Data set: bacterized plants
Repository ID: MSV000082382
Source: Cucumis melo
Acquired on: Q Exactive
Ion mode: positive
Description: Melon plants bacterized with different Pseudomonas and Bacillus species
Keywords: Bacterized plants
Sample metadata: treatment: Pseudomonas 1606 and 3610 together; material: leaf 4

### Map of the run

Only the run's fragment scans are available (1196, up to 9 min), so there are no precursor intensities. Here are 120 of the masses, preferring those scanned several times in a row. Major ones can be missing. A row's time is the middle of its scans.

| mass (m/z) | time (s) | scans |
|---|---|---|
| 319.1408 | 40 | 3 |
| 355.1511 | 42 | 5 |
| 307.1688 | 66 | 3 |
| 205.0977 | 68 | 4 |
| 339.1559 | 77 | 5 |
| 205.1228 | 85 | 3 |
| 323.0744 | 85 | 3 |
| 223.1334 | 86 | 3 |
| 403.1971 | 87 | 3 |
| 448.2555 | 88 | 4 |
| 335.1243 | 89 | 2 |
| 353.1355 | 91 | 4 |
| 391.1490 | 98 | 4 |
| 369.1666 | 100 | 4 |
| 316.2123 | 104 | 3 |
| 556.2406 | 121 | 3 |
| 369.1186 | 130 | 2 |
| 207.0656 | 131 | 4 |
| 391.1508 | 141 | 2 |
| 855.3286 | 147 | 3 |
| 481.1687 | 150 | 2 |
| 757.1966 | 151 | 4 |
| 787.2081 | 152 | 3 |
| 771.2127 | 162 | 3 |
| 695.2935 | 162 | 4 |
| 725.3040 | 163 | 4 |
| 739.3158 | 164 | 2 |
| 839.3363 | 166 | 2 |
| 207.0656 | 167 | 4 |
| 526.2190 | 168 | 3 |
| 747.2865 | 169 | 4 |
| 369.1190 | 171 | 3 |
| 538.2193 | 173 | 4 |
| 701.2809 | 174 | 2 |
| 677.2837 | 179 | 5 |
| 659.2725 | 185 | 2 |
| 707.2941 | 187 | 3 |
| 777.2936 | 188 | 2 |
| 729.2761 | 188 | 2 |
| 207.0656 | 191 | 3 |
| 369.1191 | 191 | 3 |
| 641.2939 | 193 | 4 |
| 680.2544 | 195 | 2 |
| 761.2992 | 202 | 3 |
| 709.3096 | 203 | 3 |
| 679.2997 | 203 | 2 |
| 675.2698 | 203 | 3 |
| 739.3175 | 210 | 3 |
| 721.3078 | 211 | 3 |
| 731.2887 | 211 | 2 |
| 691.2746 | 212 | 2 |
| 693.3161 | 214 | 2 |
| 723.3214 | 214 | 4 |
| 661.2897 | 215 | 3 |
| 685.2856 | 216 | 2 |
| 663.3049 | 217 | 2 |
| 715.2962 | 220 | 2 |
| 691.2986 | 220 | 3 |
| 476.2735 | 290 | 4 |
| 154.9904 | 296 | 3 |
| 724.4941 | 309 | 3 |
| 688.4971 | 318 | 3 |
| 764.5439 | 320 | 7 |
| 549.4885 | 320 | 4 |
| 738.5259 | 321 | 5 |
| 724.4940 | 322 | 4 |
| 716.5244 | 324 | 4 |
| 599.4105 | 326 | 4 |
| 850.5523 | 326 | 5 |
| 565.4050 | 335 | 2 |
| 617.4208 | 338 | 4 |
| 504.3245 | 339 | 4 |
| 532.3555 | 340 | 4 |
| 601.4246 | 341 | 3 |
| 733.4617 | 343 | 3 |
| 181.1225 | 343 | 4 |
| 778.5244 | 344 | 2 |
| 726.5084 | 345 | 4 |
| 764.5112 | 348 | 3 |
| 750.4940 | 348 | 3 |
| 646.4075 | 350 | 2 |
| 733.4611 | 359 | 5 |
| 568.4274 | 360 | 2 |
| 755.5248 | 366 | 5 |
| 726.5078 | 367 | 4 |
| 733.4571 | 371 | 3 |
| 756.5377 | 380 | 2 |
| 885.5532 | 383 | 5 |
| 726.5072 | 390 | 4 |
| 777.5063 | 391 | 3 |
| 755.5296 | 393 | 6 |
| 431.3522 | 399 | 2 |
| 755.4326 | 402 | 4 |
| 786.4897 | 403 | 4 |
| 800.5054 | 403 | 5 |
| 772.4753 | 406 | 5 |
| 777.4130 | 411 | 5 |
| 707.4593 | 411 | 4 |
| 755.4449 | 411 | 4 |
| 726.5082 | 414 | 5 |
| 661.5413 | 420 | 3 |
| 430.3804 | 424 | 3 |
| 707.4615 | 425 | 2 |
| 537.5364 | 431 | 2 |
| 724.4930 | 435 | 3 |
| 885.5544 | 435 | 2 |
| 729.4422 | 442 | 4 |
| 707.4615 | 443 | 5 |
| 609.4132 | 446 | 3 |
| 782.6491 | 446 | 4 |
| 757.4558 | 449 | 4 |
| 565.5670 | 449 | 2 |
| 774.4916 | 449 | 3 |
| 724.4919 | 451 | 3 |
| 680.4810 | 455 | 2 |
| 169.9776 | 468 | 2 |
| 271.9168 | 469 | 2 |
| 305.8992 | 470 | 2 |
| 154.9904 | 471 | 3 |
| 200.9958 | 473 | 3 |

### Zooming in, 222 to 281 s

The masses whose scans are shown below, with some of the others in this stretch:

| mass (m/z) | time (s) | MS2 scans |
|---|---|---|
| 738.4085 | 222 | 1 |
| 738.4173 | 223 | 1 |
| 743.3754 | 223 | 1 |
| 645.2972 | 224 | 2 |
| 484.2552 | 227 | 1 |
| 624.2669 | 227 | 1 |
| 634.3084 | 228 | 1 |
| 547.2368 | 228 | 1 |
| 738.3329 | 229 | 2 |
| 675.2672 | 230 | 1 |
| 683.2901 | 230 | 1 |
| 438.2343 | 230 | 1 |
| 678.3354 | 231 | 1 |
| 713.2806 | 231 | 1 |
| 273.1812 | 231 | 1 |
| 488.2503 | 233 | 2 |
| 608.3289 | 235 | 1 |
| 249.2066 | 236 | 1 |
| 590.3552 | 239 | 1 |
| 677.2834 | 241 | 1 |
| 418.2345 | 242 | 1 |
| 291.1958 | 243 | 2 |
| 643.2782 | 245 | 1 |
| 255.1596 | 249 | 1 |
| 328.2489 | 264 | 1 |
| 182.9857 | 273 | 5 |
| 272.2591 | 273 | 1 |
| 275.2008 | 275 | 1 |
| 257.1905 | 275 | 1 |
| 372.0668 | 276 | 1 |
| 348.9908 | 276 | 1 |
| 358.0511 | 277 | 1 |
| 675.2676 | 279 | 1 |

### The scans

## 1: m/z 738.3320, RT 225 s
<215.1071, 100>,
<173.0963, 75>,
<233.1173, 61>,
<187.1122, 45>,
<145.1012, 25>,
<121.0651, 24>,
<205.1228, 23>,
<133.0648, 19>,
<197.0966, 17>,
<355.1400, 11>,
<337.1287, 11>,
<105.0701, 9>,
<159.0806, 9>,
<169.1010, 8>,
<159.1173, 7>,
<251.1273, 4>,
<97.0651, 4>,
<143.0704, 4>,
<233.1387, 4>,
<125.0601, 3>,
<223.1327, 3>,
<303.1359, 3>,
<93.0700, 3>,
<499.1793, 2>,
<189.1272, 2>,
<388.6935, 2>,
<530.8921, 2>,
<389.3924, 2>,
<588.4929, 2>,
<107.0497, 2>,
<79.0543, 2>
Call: Tentative formulas, best first: C29H57NO18P+, score 0.28; C34H53NNaO15+, score 0.10. Fragments with one fitting formula: 169.1010 C13H13+, 159.1173 C12H15+, 145.1012 C11H13+, 121.0651 C8H9O+, 105.0701 C8H9+.

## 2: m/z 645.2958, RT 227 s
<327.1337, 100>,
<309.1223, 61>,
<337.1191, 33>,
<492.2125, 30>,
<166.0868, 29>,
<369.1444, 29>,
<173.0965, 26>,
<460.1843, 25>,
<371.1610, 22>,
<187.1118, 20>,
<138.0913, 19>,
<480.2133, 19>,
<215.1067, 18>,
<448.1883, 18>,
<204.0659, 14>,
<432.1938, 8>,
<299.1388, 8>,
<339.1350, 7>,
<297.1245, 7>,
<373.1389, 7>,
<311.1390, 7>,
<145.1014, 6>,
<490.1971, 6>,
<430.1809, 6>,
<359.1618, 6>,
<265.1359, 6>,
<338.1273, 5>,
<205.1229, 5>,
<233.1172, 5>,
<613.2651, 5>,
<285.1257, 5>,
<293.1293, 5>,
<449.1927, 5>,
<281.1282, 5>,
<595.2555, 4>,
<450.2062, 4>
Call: Tentatively C=CC1=C(C)C(CC2=NC(=C3c4[nH]c(Cc5[nH]c(C=O)c(C)c5CCO)c(C)c4C(=O)C3C(=O)OC)C(CCC(=O)O)C2C)NC1=O or a related isomer (C35H40N4O8, [M+H]+). Class: Tetrapyrroles and derivatives.
Candidates for C35H40N4O8 [M+H]+, with the chance of each:
0.30 C=CC1=C(C)C(CC2=NC(=C3c4[nH]c(Cc5[nH]c(C=O)c(C)c5CCO)c(C)c4C(=O)C3C(=O)OC)C(CCC(=O)O)C2C)NC1=O
0.70 none of these
Peak assignments:
138.0913: C8H12NO+
145.1014: C11H13+
166.0868: C9H12NO2+
173.0965: C12H13O+
187.1118: C13H15O+
204.0659: C11H10NO3+
205.1229: C13H17O2+
215.1067: C14H15O2+
233.1172: C14H17O3+
281.1282: C17H17N2O2+
293.1293: C18H17N2O2+
297.1245: C17H17N2O3+
299.1388: C17H19N2O3+
311.1390: C18H19N2O3+
327.1337: C18H19N2O4+
337.1191: C19H17N2O4+
339.1350: C19H19N2O4+
359.1618: C19H23N2O5+
369.1444: C20H21N2O5+
371.1610: C20H23N2O5+
373.1389: C19H21N2O6+
448.1883: C25H26N3O5+
450.2062: C30H28NO3+
460.1843: C23H28N2O8+•
480.2133: C26H30N3O6+
490.1971: C27H28N3O6+
492.2125: C27H30N3O6+
595.2555: C34H35N4O6+
613.2651: C34H37N4O7+ loss of CH4O

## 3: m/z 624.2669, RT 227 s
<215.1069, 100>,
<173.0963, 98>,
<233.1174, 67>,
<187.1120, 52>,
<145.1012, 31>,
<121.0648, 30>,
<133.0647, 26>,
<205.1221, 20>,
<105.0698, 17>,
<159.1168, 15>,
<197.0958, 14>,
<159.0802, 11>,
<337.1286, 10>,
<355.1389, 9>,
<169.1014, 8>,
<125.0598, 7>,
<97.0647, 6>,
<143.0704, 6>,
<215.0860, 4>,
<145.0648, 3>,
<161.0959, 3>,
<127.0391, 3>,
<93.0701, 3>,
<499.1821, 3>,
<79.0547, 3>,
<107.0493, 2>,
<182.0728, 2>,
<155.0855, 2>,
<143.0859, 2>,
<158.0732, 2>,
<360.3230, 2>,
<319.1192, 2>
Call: Tentative formulas, best first: C30H42NO13+, score 0.71. If right, neutral C30H38O13, [M+NH4]+. Under C30H42NO13+: peaks explained: 355.1389 C17H23O8+, 337.1286 C17H21O7+, 233.1174 C14H17O3+, 215.1069 C14H15O2+, 205.1221 C13H17O2+, 197.0958 C14H13O+, 187.1120 C13H15O+, 173.0963 C12H13O+, 169.1014 C13H13+, 159.1168 C12H15+, 159.0802 C11H11O+, 145.1012 C11H13+, 143.0704 C7H11O3+, 133.0647 C9H9O+, 125.0598 C7H9O2+, 121.0648 C8H9O+, 105.0698 C8H9+, 97.0647 C6H9O+.

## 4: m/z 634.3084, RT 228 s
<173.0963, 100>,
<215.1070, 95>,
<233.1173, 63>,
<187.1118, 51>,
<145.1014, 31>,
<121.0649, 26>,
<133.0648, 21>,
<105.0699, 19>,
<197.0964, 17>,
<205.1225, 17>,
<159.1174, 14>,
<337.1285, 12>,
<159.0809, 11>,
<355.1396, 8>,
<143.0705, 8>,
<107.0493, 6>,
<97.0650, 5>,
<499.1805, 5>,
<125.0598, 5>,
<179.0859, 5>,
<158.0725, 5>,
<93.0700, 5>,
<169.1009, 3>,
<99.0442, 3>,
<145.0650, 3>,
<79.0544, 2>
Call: Tentative formulas, best first: C29H48NO14+, score 0.82. If right, neutral C29H44O14, [M+NH4]+. Under C29H48NO14+: fragments: 355.1396 C17H23O8+, 337.1285 C17H21O7+, 233.1173 C14H17O3+, 215.1070 C14H15O2+, 205.1225 C13H17O2+, 197.0964 C14H13O+, 187.1118 C13H15O+, 179.0859 C14H11+, 173.0963 C12H13O+, 159.1174 C12H15+, 159.0809 C11H11O+, 145.1014 C11H13+, 143.0705 C7H11O3+, 133.0648 C9H9O+, 125.0598 C7H9O2+, 121.0649 C8H9O+, 107.0493 C7H7O+, 105.0699 C8H9+, 97.0650 C6H9O+, 93.0700 C7H9+.

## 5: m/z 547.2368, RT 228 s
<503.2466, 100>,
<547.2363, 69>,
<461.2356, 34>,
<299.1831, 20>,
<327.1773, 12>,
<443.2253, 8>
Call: Ion formula probably C23H40NaO13+.
Peak assignments:
299.1831: C14H28NaO5+
327.1773: C15H28NaO6+
443.2253: C20H36NaO9+
461.2356: C20H38NaO10+ loss of C3H2O3
503.2466: C22H40NaO11+ loss of CO2
547.2363: C23H40NaO13+ precursor

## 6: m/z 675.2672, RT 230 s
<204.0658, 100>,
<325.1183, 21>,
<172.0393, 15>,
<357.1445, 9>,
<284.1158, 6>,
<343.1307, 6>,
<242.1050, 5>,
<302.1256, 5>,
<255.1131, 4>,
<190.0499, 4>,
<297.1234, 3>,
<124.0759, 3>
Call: Ion formula probably C35H39N4O10+. Class: Tetrapyrroles and derivatives.
Peak assignments:
172.0393: C10H6NO2+
204.0658: C11H10NO3+
255.1131: C15H15N2O2+
325.1183: C18H17N2O4+
357.1445: C19H21N2O5+

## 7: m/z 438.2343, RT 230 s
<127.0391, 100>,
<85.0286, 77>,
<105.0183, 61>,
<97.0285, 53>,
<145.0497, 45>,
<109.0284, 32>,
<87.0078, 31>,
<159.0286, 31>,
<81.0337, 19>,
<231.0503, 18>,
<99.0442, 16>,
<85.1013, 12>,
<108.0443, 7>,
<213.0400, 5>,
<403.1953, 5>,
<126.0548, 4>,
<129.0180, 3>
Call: Ion formula probably C19H36NO10+.
Peak assignments:
81.0337: C5H5O+
85.0286: C4H5O2+
85.1013: C6H13+
87.0078: C3H3O3+
97.0285: C5H5O2+
99.0442: C5H7O2+
105.0183: C3H5O4+
109.0284: C6H5O2+
127.0391: C6H7O3+
145.0497: C6H9O4+
159.0286: C6H7O5+
213.0400: C9H9O6+
231.0503: C9H11O7+

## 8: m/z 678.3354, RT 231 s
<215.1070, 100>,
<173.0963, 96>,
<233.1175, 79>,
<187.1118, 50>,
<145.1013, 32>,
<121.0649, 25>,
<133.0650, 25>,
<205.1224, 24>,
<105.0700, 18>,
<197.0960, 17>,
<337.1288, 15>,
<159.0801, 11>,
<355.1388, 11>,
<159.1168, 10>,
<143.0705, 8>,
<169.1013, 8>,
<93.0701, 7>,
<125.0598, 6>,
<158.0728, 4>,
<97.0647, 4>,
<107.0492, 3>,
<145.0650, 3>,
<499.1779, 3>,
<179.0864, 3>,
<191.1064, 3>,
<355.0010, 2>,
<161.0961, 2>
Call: Tentative formulas, best first: C31H52NO15+, score 0.39. Fragments with one fitting formula: 169.1013 C13H13+, 159.1168 C12H15+, 145.1013 C11H13+, 143.0705 C7H11O3+, 125.0598 C7H9O2+, 121.0649 C8H9O+, 105.0700 C8H9+, 93.0701 C7H9+.

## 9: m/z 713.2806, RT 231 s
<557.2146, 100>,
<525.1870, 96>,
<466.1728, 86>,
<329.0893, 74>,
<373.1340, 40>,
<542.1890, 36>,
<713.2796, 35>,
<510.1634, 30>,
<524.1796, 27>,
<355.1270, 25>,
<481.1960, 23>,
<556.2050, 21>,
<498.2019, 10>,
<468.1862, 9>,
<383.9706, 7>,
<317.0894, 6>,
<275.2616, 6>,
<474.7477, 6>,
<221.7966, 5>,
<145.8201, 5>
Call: Ion formula probably C36H42N4NaO10+. Another ion of the same compound would help confirm this.
Peak assignments:
355.1270: C17H20N2NaO5+
510.1634: C27H25N3NaO6+
524.1796: C28H27N3NaO6+
542.1890: C28H29N3NaO7+
556.2050: C29H31N3NaO7+
713.2796: C36H42N4NaO10+ precursor

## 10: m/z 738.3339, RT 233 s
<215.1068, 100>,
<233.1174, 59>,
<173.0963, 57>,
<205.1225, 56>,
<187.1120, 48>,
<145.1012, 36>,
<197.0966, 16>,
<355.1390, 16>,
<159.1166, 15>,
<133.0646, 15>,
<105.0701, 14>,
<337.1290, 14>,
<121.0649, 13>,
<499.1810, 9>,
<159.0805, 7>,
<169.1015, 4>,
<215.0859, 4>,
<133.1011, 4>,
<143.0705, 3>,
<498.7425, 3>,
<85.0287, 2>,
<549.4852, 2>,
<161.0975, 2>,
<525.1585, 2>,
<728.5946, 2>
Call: Tentative formulas, best first: C36H52NO15+, score 0.55. If right, neutral C36H48O15, [M+NH4]+. Under C36H52NO15+: assigned ions: 499.1810 C23H31O12+, 355.1390 C17H23O8+, 337.1290 C17H21O7+, 233.1174 C14H17O3+, 215.1068 C14H15O2+, 205.1225 C13H17O2+, 197.0966 C14H13O+, 187.1120 C13H15O+, 173.0963 C12H13O+, 169.1015 C13H13+, 159.1166 C12H15+, 159.0805 C11H11O+, 145.1012 C11H13+, 133.0646 C9H9O+, 121.0649 C8H9O+, 105.0701 C8H9+.

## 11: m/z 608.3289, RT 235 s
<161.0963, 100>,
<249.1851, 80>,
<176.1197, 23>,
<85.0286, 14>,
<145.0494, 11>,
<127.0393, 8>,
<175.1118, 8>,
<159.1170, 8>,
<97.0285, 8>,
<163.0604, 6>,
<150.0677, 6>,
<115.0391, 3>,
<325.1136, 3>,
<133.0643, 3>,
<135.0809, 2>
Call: Tentative formulas, best first: C28H50NO13+, score 0.83. If right, neutral C28H46O13, [M+NH4]+. Under C28H50NO13+: assigned product ions: 249.1851 C16H25O2+, 175.1118 C12H15O+, 163.0604 C6H11O5+, 161.0963 C11H13O+, 159.1170 C12H15+, 145.0494 C6H9O4+, 127.0393 C6H7O3+, 97.0285 C5H5O2+, 85.0286 C4H5O2+.

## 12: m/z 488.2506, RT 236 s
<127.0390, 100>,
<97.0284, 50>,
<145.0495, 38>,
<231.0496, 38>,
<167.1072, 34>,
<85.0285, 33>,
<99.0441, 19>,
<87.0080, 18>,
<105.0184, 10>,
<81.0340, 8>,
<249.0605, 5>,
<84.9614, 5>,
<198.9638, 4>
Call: Likely formula C23H34O10 ([M+NH4]+, ion C23H38NO10+).
Candidates for C23H34O10 [M+NH4]+, with the chance of each:
0.10 CC(C)(C)c1cc(OC2OC(COC(=O)CC(=O)O)C(O)C(O)C2O)cc(C(C)(C)C)c1O (in silico)
0.90 none of these
Peak assignments:
81.0340: C5H5O+
85.0285: C4H5O2+
87.0080: C3H3O3+
97.0284: C5H5O2+
99.0441: C5H7O2+
105.0184: C3H5O4+
127.0390: C6H7O3+
145.0495: C6H9O4+
167.1072: C10H15O2+
231.0496: C9H11O7+
249.0605: C9H13O8+

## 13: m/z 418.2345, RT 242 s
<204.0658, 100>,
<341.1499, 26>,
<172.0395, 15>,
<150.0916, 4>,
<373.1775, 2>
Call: Ion formula probably C22H32N3O5+.
Peak assignments:
172.0395: C10H6NO2+
204.0658: C11H10NO3+
341.1499: C19H21N2O4+

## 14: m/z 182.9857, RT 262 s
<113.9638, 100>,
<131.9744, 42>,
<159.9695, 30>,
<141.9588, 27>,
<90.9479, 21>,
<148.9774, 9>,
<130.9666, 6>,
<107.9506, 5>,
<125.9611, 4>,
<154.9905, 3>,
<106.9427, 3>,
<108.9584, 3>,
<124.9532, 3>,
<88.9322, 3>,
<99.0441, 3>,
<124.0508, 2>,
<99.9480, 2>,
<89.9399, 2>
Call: Reads as inorganic or metal-containing ion.

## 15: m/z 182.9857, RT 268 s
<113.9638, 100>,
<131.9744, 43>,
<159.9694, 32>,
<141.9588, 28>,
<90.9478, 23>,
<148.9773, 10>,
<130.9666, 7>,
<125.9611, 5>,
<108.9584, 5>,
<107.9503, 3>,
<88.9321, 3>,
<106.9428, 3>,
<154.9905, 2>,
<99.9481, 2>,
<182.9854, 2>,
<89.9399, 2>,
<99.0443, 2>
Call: Reads as inorganic or metal-containing ion.

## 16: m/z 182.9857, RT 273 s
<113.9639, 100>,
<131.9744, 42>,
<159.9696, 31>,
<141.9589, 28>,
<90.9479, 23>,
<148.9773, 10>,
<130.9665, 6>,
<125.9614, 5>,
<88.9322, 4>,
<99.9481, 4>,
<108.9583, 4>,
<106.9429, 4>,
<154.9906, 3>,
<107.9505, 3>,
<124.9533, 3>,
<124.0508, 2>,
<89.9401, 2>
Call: Reads as inorganic or metal-containing ion.

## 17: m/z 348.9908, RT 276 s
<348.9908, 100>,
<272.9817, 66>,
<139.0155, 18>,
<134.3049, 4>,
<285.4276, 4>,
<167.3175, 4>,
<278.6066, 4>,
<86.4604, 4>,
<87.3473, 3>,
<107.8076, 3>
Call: Tentatively Tris(1-chloro-2-propyl)phosphate, CC(CCl)OP(=O)(OC(C)CCl)OC(C)CCl or a related isomer (C9H18Cl3O4P, [M+Na]+).
Candidates for C9H18Cl3O4P [M+Na]+, with the chance of each:
0.16 Tris(1-chloro-2-propyl)phosphate, CC(CCl)OP(=O)(OC(C)CCl)OC(C)CCl
0.12 Tris(2-chloropropyl) phosphate, CC(Cl)COP(=O)(OCC(C)Cl)OCC(C)Cl
0.08 Tris(3-chloropropyl) phosphate, O=P(OCCCCl)(OCCCCl)OCCCCl
0.64 none of these

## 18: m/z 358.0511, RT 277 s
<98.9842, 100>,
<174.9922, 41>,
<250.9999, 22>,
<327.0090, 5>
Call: Ion formula probably C10H24Cl3NO4P+. Class: Organic phosphoric acids and derivatives.
Candidates for C10H20Cl3O4P [M+NH4]+, with the chance of each:
0.06 CC(CCl)OP(=O)(OC(C)CCl)OC(C)CCCl (in silico)
0.05 O=P(OCCCCl)(OCCCCl)OCCCCCl (in silico)
0.05 CCC(Cl)COP(=O)(OCC(C)Cl)OCC(C)Cl (in silico)
0.84 none of these
Peak assignments:
327.0090: C9H19Cl3O4P+ loss of CH5N

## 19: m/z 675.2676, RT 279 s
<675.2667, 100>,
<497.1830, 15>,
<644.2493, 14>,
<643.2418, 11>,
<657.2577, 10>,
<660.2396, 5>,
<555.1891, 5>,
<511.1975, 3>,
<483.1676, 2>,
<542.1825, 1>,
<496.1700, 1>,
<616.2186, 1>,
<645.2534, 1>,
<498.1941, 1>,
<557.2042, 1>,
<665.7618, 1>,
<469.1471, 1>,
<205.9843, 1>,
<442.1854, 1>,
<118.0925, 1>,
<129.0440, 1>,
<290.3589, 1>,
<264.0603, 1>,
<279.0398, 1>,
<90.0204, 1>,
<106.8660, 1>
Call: Tentative formulas, best first: C35H39N4O10+, score 0.30. Precursor loses H2O to 657.2577, CH4O to 643.2418.

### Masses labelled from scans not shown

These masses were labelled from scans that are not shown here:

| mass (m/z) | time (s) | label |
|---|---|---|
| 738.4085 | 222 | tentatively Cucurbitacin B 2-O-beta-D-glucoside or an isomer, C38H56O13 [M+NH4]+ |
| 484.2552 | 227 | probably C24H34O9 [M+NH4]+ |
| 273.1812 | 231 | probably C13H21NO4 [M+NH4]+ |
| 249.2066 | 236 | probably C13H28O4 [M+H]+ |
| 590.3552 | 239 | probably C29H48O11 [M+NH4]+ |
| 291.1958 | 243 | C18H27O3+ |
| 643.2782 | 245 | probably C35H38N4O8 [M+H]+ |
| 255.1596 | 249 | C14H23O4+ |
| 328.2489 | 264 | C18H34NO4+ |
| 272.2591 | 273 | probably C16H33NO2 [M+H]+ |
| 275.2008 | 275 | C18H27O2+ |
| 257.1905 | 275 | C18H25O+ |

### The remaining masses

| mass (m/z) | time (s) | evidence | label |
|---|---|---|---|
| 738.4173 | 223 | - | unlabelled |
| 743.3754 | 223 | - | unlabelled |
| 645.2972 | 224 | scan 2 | tentatively C=CC1=C(C)C(CC2=NC(=C3c4[nH]c(Cc5[nH]c(C=O)c(C)c5CCO)c(C)c4C(=O)C3C(=O)OC)C(CCC(=O)O)C2C)NC1=O or an isomer, C35H40N4O8 [M+H]+ |
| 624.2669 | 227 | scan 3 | unlabelled |
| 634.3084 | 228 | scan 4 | unlabelled |
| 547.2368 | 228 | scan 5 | tentatively C23H40NaO13+ |
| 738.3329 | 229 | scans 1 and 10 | unlabelled |
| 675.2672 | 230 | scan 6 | tentatively C35H39N4O10+ |
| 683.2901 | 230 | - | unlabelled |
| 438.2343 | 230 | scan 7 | tentatively C19H36NO10+ |
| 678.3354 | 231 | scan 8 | unlabelled |
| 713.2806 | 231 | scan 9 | tentatively C36H42N4NaO10+ |
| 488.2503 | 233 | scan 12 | probably C23H34O10 [M+NH4]+ |
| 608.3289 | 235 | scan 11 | unlabelled |
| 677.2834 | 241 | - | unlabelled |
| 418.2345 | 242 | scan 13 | tentatively C22H32N3O5+ |
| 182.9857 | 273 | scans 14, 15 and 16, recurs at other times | probably an inorganic or metal-containing ion (perhaps background, or a peak's tail) |
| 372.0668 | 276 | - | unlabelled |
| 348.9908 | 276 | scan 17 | tentatively Tris(1-chloro-2-propyl)phosphate or an isomer, C9H18Cl3O4P [M+Na]+, usually a lab contaminant |
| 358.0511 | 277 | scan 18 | tentatively C10H24Cl3NO4P+ |
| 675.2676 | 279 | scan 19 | unlabelled |